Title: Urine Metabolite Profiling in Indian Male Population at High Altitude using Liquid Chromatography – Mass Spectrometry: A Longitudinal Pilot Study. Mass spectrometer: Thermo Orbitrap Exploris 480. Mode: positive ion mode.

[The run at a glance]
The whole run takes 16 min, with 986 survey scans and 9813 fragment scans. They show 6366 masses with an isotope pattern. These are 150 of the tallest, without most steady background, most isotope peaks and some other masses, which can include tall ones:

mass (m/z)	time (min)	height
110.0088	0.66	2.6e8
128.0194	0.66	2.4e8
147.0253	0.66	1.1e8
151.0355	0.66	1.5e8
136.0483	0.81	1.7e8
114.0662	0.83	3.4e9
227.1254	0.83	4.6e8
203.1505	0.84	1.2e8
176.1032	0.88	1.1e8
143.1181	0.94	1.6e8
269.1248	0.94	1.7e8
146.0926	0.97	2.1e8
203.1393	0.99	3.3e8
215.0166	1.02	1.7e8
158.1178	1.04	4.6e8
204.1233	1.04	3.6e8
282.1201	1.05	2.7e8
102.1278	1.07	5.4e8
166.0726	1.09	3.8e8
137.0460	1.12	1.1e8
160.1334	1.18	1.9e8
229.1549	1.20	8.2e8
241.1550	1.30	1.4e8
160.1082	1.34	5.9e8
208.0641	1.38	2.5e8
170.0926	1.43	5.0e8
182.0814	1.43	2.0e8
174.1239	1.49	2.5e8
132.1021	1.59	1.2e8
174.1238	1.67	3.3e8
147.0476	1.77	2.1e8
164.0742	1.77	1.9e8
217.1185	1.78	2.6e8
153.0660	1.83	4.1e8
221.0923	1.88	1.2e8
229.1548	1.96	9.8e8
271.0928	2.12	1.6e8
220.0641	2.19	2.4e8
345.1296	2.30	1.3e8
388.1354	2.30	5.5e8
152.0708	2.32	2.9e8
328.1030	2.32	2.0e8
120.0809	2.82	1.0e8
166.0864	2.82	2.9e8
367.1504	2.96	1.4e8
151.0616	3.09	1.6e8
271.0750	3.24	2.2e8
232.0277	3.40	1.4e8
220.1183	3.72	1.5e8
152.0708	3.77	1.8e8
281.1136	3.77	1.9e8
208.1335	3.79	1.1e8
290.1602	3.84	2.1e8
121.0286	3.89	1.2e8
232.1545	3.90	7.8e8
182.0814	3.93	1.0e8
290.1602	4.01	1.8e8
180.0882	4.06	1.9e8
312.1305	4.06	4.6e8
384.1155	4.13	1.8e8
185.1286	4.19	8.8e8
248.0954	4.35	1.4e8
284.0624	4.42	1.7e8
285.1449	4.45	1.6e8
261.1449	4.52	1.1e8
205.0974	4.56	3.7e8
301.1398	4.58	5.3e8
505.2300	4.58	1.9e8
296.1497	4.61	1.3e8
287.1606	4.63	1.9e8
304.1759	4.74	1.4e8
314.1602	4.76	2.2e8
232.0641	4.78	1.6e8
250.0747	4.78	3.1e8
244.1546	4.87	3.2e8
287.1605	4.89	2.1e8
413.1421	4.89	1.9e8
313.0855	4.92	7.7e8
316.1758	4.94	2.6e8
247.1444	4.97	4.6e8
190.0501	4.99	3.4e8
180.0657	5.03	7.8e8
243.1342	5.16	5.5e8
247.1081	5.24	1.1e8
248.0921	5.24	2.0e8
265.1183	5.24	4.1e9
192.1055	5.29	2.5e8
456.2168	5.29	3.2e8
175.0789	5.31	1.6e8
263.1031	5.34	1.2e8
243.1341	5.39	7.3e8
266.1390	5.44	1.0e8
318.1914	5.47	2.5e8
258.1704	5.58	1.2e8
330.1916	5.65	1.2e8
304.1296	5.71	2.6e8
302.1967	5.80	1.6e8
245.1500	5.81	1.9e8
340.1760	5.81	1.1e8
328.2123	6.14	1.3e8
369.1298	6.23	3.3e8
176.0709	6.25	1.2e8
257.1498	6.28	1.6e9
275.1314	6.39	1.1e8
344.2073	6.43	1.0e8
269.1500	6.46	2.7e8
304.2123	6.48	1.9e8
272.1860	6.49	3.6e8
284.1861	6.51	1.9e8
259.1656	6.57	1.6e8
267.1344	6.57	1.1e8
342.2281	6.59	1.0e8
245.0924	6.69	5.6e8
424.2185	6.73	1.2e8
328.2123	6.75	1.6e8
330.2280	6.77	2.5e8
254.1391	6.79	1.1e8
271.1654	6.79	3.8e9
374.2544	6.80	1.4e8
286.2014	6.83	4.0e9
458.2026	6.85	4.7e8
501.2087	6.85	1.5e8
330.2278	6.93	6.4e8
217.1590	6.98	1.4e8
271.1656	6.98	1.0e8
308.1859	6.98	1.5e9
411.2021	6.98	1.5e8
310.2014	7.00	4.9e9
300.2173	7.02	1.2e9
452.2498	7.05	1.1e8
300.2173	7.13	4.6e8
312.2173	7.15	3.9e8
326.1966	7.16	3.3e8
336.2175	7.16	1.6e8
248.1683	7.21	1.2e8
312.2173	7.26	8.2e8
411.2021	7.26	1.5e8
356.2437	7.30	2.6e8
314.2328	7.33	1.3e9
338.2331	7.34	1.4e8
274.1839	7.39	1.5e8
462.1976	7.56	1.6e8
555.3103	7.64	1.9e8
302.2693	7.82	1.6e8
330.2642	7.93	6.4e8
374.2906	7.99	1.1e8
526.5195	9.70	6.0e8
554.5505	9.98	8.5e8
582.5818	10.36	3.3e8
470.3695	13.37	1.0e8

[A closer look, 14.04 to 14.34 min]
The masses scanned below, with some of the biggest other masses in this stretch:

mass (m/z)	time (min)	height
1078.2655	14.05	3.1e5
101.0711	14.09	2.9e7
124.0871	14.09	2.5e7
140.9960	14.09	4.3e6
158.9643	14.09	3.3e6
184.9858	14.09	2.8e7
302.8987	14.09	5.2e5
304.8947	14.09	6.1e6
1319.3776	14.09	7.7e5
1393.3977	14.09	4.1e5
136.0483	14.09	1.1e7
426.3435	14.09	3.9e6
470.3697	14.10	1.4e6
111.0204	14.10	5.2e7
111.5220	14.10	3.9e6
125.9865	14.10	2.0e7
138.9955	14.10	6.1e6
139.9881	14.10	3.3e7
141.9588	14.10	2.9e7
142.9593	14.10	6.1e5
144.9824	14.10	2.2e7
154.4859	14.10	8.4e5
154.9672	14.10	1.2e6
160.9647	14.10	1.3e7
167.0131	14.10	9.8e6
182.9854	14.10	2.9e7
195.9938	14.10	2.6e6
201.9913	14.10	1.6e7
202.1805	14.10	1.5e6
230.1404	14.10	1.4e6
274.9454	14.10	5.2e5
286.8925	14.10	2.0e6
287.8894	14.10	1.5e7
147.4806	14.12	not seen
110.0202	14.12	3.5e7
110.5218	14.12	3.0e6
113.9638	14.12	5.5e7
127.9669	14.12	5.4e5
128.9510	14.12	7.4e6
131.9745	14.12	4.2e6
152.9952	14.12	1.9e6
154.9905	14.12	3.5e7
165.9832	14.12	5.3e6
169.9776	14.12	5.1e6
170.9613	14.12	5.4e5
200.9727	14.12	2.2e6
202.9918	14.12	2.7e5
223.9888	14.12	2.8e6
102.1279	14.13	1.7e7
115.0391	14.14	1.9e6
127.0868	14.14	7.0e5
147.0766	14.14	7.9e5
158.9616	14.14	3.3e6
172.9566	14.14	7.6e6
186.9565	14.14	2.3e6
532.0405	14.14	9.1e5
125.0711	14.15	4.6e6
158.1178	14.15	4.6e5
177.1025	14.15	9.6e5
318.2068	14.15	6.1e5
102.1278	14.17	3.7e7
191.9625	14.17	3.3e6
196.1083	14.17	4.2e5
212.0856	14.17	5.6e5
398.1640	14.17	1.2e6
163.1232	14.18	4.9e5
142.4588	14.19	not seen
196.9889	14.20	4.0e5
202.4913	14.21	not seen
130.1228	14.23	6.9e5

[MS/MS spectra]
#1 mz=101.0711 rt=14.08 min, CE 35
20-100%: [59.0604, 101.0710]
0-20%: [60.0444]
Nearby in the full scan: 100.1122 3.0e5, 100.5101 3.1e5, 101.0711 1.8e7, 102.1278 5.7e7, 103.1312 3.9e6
Ion C4H9N2O+, likely [M+H]+ of C4H8N2O; structure open. Class: Carboxylic acids and derivatives.
Ranked candidates for C4H8N2O [M+H]+: N-(1-aminoethylidene)acetamide, CC(=O)N=C(C)N (20%); N-(methyliminomethyl)acetamide, CN=CNC(C)=O (5%); other (75%)
Peak assignments: m/z 59.0604 C2H7N2+ (C2H2O lost); m/z 60.0444 C2H6NO+ (C2H3N lost); m/z 101.0710 C4H9N2O+ (precursor)

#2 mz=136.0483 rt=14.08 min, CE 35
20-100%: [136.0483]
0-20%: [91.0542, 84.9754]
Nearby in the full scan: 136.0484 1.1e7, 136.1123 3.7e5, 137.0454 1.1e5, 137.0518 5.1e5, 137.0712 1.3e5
The ion is C4H7N3NaO+. Another ion of the same compound would help confirm this.

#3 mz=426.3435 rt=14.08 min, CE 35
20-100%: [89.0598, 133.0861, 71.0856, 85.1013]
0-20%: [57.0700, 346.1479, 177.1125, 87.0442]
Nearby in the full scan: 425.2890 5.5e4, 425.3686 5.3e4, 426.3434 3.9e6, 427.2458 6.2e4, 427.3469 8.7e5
[M+NH4]+ of C21H44O7; a weak lead is CCCCCCCCCOCCOCCOCCOCCOCCOCCO or something close to it. Class: Organooxygen compounds.
Ranked candidates for C21H44O7 [M+NH4]+: CCCCCCCCCOCCOCCOCCOCCOCCOCCO (37%); CC(C)CCCCCCOCCOCCOCCOCCOCCOCCO (in silico) (4%); other (59%)
Peak assignments: m/z 57.0700 C4H9+; m/z 71.0856 C5H11+; m/z 85.1013 C6H13+; m/z 87.0442 C4H7O2+; m/z 89.0598 C4H9O2+; m/z 133.0861 C6H13O3+; m/z 177.1125 C8H17O4+

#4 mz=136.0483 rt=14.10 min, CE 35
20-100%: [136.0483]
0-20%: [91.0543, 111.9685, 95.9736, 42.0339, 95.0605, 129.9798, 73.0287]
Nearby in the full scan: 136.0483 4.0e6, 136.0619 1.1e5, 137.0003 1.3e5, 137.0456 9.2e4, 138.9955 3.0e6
The ion is C4H7N3NaO+. Another ion of the same compound would help confirm this.

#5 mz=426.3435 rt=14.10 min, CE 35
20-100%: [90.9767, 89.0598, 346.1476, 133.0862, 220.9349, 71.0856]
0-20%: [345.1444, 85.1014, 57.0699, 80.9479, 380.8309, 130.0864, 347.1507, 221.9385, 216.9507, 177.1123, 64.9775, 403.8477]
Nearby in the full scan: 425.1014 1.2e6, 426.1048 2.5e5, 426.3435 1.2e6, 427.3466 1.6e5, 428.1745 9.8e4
The ion is C21H48NO7+. A better scan would help confirm this. Much of the strong signal is not assigned to this ion.

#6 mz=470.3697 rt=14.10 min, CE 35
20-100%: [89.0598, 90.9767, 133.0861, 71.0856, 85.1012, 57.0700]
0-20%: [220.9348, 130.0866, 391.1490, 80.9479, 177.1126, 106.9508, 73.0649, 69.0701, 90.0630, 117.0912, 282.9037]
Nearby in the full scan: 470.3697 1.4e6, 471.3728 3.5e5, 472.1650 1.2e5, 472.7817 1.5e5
[M+NH4]+ of C23H48O8; a weak lead is CCCCCCCCCOCCOCCOCCOCCOCCOCCOCCO or something close to it. Class: Organooxygen compounds.
Ranked candidates for C23H48O8 [M+NH4]+: CCCCCCCCCOCCOCCOCCOCCOCCOCCOCCO (41%); CCC(C)CCCCCOCCOCCOCCOCCOCCOCCOCCO (in silico) (3%); CC(C)CCCCCCOCCOCCOCCOCCOCCOCCOCCO (in silico) (3%); other (53%)
Peak assignments: m/z 57.0700 C4H9+; m/z 69.0701 C5H9+; m/z 71.0856 C5H11+; m/z 73.0649 C4H9O+; m/z 85.1012 C6H13+; m/z 89.0598 C4H9O2+; m/z 117.0912 C6H13O2+; m/z 133.0861 C6H13O3+; m/z 177.1126 C8H17O4+

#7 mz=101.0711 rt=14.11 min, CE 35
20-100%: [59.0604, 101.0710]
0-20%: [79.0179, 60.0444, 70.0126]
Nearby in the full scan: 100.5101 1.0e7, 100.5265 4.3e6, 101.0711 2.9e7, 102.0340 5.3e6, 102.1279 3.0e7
Ion C4H9N2O+, likely [M+H]+ of C4H8N2O; structure open.
Ranked candidates for C4H8N2O [M+H]+: N-(1-aminoethenyl)acetamide, C=C(N)NC(C)=O (19%); N-(methyliminomethyl)acetamide, CN=CNC(C)=O (7%); other (74%)
Peak assignments: m/z 59.0604 C2H7N2+ (C2H2O lost); m/z 60.0444 C2H6NO+ (C2H3N lost); m/z 101.0710 C4H9N2O+ (precursor)

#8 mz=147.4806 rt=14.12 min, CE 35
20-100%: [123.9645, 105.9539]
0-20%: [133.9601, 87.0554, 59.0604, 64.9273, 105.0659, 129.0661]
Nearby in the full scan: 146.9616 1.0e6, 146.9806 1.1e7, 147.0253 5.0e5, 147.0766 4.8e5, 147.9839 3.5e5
No annotation.

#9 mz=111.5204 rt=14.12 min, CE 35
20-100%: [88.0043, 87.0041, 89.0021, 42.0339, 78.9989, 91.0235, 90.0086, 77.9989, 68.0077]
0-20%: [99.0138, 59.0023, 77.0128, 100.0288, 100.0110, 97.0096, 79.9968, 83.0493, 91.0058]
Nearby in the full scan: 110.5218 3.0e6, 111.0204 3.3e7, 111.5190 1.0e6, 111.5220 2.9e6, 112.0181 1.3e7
No confident match or formula. The spectrum may be mixed.

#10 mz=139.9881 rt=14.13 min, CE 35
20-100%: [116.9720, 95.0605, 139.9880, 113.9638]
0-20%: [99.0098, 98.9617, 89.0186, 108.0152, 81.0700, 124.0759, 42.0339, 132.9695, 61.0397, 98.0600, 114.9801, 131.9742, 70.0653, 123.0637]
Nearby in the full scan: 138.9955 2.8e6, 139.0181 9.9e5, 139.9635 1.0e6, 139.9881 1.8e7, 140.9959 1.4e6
Not annotated.

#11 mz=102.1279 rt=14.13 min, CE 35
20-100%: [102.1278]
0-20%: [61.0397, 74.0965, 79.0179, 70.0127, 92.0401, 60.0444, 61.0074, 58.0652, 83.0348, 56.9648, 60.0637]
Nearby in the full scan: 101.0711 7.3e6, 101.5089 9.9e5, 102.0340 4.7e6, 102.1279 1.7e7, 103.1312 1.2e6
Best ion formula, uncertain: C6H16N+.

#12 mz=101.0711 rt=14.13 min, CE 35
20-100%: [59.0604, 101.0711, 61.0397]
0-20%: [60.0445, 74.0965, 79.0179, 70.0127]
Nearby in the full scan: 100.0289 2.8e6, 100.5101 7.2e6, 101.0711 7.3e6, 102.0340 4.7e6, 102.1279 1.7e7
Ion C4H9N2O+, likely [M+H]+ of C4H8N2O; structure open. The spectrum may be mixed.
Ranked candidates for C4H8N2O [M+H]+: N-(1-aminoethenyl)acetamide, C=C(N)NC(C)=O (19%); N-(methyliminomethyl)acetamide, CN=CNC(C)=O (7%); other (74%)
Peak assignments: m/z 59.0604 C2H7N2+ (C2H2O lost); m/z 60.0445 C2H6NO+ (C2H3N lost); m/z 101.0711 C4H9N2O+ (precursor)

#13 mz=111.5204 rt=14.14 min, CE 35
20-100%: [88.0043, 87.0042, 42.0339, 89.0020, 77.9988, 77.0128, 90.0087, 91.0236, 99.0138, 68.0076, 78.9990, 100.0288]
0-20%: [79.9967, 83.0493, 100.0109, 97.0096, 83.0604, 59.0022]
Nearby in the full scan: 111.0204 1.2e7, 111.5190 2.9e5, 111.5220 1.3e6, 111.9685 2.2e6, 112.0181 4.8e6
Unassigned. The spectrum may be mixed.

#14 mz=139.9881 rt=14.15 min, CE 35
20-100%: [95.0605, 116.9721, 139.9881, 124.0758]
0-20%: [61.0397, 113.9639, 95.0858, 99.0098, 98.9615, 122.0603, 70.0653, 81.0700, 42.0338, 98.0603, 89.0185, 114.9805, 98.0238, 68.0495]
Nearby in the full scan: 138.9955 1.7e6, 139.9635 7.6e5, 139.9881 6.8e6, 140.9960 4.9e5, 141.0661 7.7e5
Unknown.

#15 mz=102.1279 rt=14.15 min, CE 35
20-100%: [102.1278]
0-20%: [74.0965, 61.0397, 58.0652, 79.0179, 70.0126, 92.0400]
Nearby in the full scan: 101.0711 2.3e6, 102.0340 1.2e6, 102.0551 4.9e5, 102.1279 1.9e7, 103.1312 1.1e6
[M+H]+ of C6H15N; best candidate, uncertain: Triethylamine, CCN(CC)CC.

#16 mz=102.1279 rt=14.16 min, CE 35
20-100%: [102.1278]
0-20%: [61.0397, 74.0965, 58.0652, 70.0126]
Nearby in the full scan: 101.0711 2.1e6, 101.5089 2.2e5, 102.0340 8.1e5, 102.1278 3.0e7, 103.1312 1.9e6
Ion C6H16N+, likely [M+H]+ of C6H15N; structure open. Class: Organonitrogen compounds.
Ranked candidates for C6H15N [M+H]+: Triethylamine, CCN(CC)CC (41%); hexylamine, CCCCCCN (13%); 1,3-Dimethylbutylamine, CC(C)CC(C)N (4%); other (42%)
Peak assignments: m/z 58.0652 C3H8N+ (C3H8 lost); m/z 74.0965 C4H12N+ (C2H4 lost); m/z 102.1278 C6H16N+ (precursor)

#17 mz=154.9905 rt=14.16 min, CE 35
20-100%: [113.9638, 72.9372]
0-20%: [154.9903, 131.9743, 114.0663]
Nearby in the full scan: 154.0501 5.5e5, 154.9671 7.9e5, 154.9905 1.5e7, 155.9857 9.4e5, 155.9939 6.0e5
Likely inorganic or metal-containing ion.

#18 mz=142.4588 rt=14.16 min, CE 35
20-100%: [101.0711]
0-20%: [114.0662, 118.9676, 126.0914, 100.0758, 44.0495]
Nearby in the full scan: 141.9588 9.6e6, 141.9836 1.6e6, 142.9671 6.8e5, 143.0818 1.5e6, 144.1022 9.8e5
No confident match or formula.

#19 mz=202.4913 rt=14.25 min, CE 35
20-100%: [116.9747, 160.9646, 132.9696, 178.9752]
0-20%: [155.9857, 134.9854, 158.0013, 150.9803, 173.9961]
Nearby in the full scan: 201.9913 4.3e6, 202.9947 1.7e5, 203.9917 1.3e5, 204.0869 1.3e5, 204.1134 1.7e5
Likely inorganic or metal-containing ion.

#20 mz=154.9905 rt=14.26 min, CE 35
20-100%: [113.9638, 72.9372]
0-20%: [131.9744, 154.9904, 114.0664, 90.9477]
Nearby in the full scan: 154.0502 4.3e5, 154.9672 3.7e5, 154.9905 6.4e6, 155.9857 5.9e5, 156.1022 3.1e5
Likely inorganic or metal-containing ion.

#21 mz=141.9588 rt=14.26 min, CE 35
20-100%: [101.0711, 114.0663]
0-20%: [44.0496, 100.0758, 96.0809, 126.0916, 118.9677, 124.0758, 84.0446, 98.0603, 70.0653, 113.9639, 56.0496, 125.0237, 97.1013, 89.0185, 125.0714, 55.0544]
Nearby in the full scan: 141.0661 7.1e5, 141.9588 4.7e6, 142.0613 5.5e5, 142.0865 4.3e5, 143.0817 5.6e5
Unknown.

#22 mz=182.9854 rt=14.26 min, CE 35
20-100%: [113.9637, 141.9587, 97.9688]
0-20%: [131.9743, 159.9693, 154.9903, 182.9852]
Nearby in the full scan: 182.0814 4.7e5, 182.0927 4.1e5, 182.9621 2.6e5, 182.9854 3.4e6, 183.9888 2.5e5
Likely inorganic or metal-containing ion.

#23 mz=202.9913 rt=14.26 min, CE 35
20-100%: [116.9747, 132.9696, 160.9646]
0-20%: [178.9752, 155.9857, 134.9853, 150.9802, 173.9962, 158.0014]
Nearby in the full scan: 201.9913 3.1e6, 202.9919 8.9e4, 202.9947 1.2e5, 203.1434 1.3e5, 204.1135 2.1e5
Likely inorganic or metal-containing ion. The spectrum may be mixed.

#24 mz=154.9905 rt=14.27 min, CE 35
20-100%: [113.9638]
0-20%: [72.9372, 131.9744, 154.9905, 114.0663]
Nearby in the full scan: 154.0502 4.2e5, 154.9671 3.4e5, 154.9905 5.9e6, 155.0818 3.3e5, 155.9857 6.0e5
Likely inorganic or metal-containing ion.

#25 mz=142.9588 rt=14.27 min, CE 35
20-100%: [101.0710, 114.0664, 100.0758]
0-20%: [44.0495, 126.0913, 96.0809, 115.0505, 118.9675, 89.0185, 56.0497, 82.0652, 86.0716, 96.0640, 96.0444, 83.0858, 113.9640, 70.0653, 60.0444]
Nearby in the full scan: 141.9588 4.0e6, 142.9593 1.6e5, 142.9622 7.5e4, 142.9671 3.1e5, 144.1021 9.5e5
Not annotated. The spectrum may be mixed.

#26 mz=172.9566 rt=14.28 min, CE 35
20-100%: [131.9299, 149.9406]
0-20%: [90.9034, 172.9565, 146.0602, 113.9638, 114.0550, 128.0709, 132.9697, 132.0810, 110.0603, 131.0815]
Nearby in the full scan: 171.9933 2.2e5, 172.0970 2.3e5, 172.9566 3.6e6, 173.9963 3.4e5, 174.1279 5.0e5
Likely inorganic or metal-containing ion.

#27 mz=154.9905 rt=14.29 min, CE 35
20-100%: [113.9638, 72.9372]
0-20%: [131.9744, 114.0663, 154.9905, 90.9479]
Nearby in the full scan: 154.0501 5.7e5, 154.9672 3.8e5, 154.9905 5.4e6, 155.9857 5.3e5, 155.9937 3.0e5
Likely inorganic or metal-containing ion.

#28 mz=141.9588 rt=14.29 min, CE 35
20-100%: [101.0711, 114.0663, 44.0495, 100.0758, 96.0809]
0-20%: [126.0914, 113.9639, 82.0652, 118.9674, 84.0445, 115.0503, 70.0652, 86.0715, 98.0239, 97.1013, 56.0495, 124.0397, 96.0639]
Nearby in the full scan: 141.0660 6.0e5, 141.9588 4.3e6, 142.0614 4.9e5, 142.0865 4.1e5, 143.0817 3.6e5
Precursor loses CO to 113.9639.

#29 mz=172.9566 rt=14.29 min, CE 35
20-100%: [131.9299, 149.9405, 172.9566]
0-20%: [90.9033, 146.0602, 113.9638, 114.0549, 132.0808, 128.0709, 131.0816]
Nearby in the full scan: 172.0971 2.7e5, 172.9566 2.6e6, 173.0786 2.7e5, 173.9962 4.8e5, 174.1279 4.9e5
Unknown.

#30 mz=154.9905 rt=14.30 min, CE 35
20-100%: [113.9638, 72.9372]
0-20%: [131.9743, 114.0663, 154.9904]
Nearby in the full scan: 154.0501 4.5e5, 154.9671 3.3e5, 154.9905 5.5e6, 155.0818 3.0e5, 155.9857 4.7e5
Likely inorganic or metal-containing ion.

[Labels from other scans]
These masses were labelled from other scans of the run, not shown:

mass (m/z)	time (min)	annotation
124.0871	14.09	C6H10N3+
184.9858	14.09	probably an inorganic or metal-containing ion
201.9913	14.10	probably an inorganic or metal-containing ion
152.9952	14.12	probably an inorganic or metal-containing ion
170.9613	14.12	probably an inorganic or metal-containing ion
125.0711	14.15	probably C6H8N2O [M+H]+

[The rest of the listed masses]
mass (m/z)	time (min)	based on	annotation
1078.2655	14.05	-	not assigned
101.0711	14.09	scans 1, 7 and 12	probably C4H8N2O [M+H]+
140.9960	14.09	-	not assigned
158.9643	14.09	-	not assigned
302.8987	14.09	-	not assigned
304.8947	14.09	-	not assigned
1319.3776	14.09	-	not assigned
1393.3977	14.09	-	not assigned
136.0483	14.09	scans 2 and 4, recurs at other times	probably C4H7N3NaO+ (perhaps background, or a peak's tail)
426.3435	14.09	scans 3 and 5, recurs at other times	tentatively CCCCCCCCCOCCOCCOCCOCCOCCOCCO or an isomer, C21H44O7 [M+NH4]+, usually a lab contaminant (perhaps background, or a peak's tail)
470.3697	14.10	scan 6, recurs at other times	tentatively CCCCCCCCCOCCOCCOCCOCCOCCOCCOCCO or an isomer, C23H48O8 [M+NH4]+, usually a lab contaminant (perhaps background, or a peak's tail)
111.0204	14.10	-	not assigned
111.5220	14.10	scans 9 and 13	not assigned
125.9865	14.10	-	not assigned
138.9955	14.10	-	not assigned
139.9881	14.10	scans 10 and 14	not assigned
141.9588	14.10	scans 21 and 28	not assigned
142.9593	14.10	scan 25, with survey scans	probably an isotope peak of 140.9619
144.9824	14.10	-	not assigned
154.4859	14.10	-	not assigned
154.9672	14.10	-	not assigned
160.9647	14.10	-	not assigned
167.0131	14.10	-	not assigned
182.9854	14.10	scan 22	probably an inorganic or metal-containing ion
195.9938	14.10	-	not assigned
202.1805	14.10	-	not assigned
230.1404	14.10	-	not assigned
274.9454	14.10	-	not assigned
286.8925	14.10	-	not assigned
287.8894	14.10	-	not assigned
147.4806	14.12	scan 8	not assigned
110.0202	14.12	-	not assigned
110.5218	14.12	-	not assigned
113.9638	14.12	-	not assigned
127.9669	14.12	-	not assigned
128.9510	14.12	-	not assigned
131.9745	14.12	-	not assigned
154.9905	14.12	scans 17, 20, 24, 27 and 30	probably an inorganic or metal-containing ion
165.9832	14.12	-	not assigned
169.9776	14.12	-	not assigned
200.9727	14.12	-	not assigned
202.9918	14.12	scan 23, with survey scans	probably an isotope peak of 200.9943
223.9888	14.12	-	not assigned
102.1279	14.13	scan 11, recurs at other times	tentatively C6H16N+ (perhaps background, or a peak's tail)
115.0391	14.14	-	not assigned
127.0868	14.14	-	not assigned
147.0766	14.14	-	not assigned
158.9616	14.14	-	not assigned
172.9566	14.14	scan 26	probably an inorganic or metal-containing ion
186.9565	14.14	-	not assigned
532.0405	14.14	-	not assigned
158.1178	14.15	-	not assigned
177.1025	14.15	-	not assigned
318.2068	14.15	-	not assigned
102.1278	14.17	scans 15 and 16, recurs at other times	tentatively Triethylamine, C6H15N [M+H]+, usually a lab contaminant (perhaps background, or a peak's tail)
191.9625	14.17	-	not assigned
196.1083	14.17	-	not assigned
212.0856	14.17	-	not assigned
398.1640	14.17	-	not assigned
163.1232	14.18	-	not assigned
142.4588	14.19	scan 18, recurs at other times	not assigned (perhaps background, or a peak's tail)
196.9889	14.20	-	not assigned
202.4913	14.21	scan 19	probably an inorganic or metal-containing ion (not in the survey scan, so doubtful)
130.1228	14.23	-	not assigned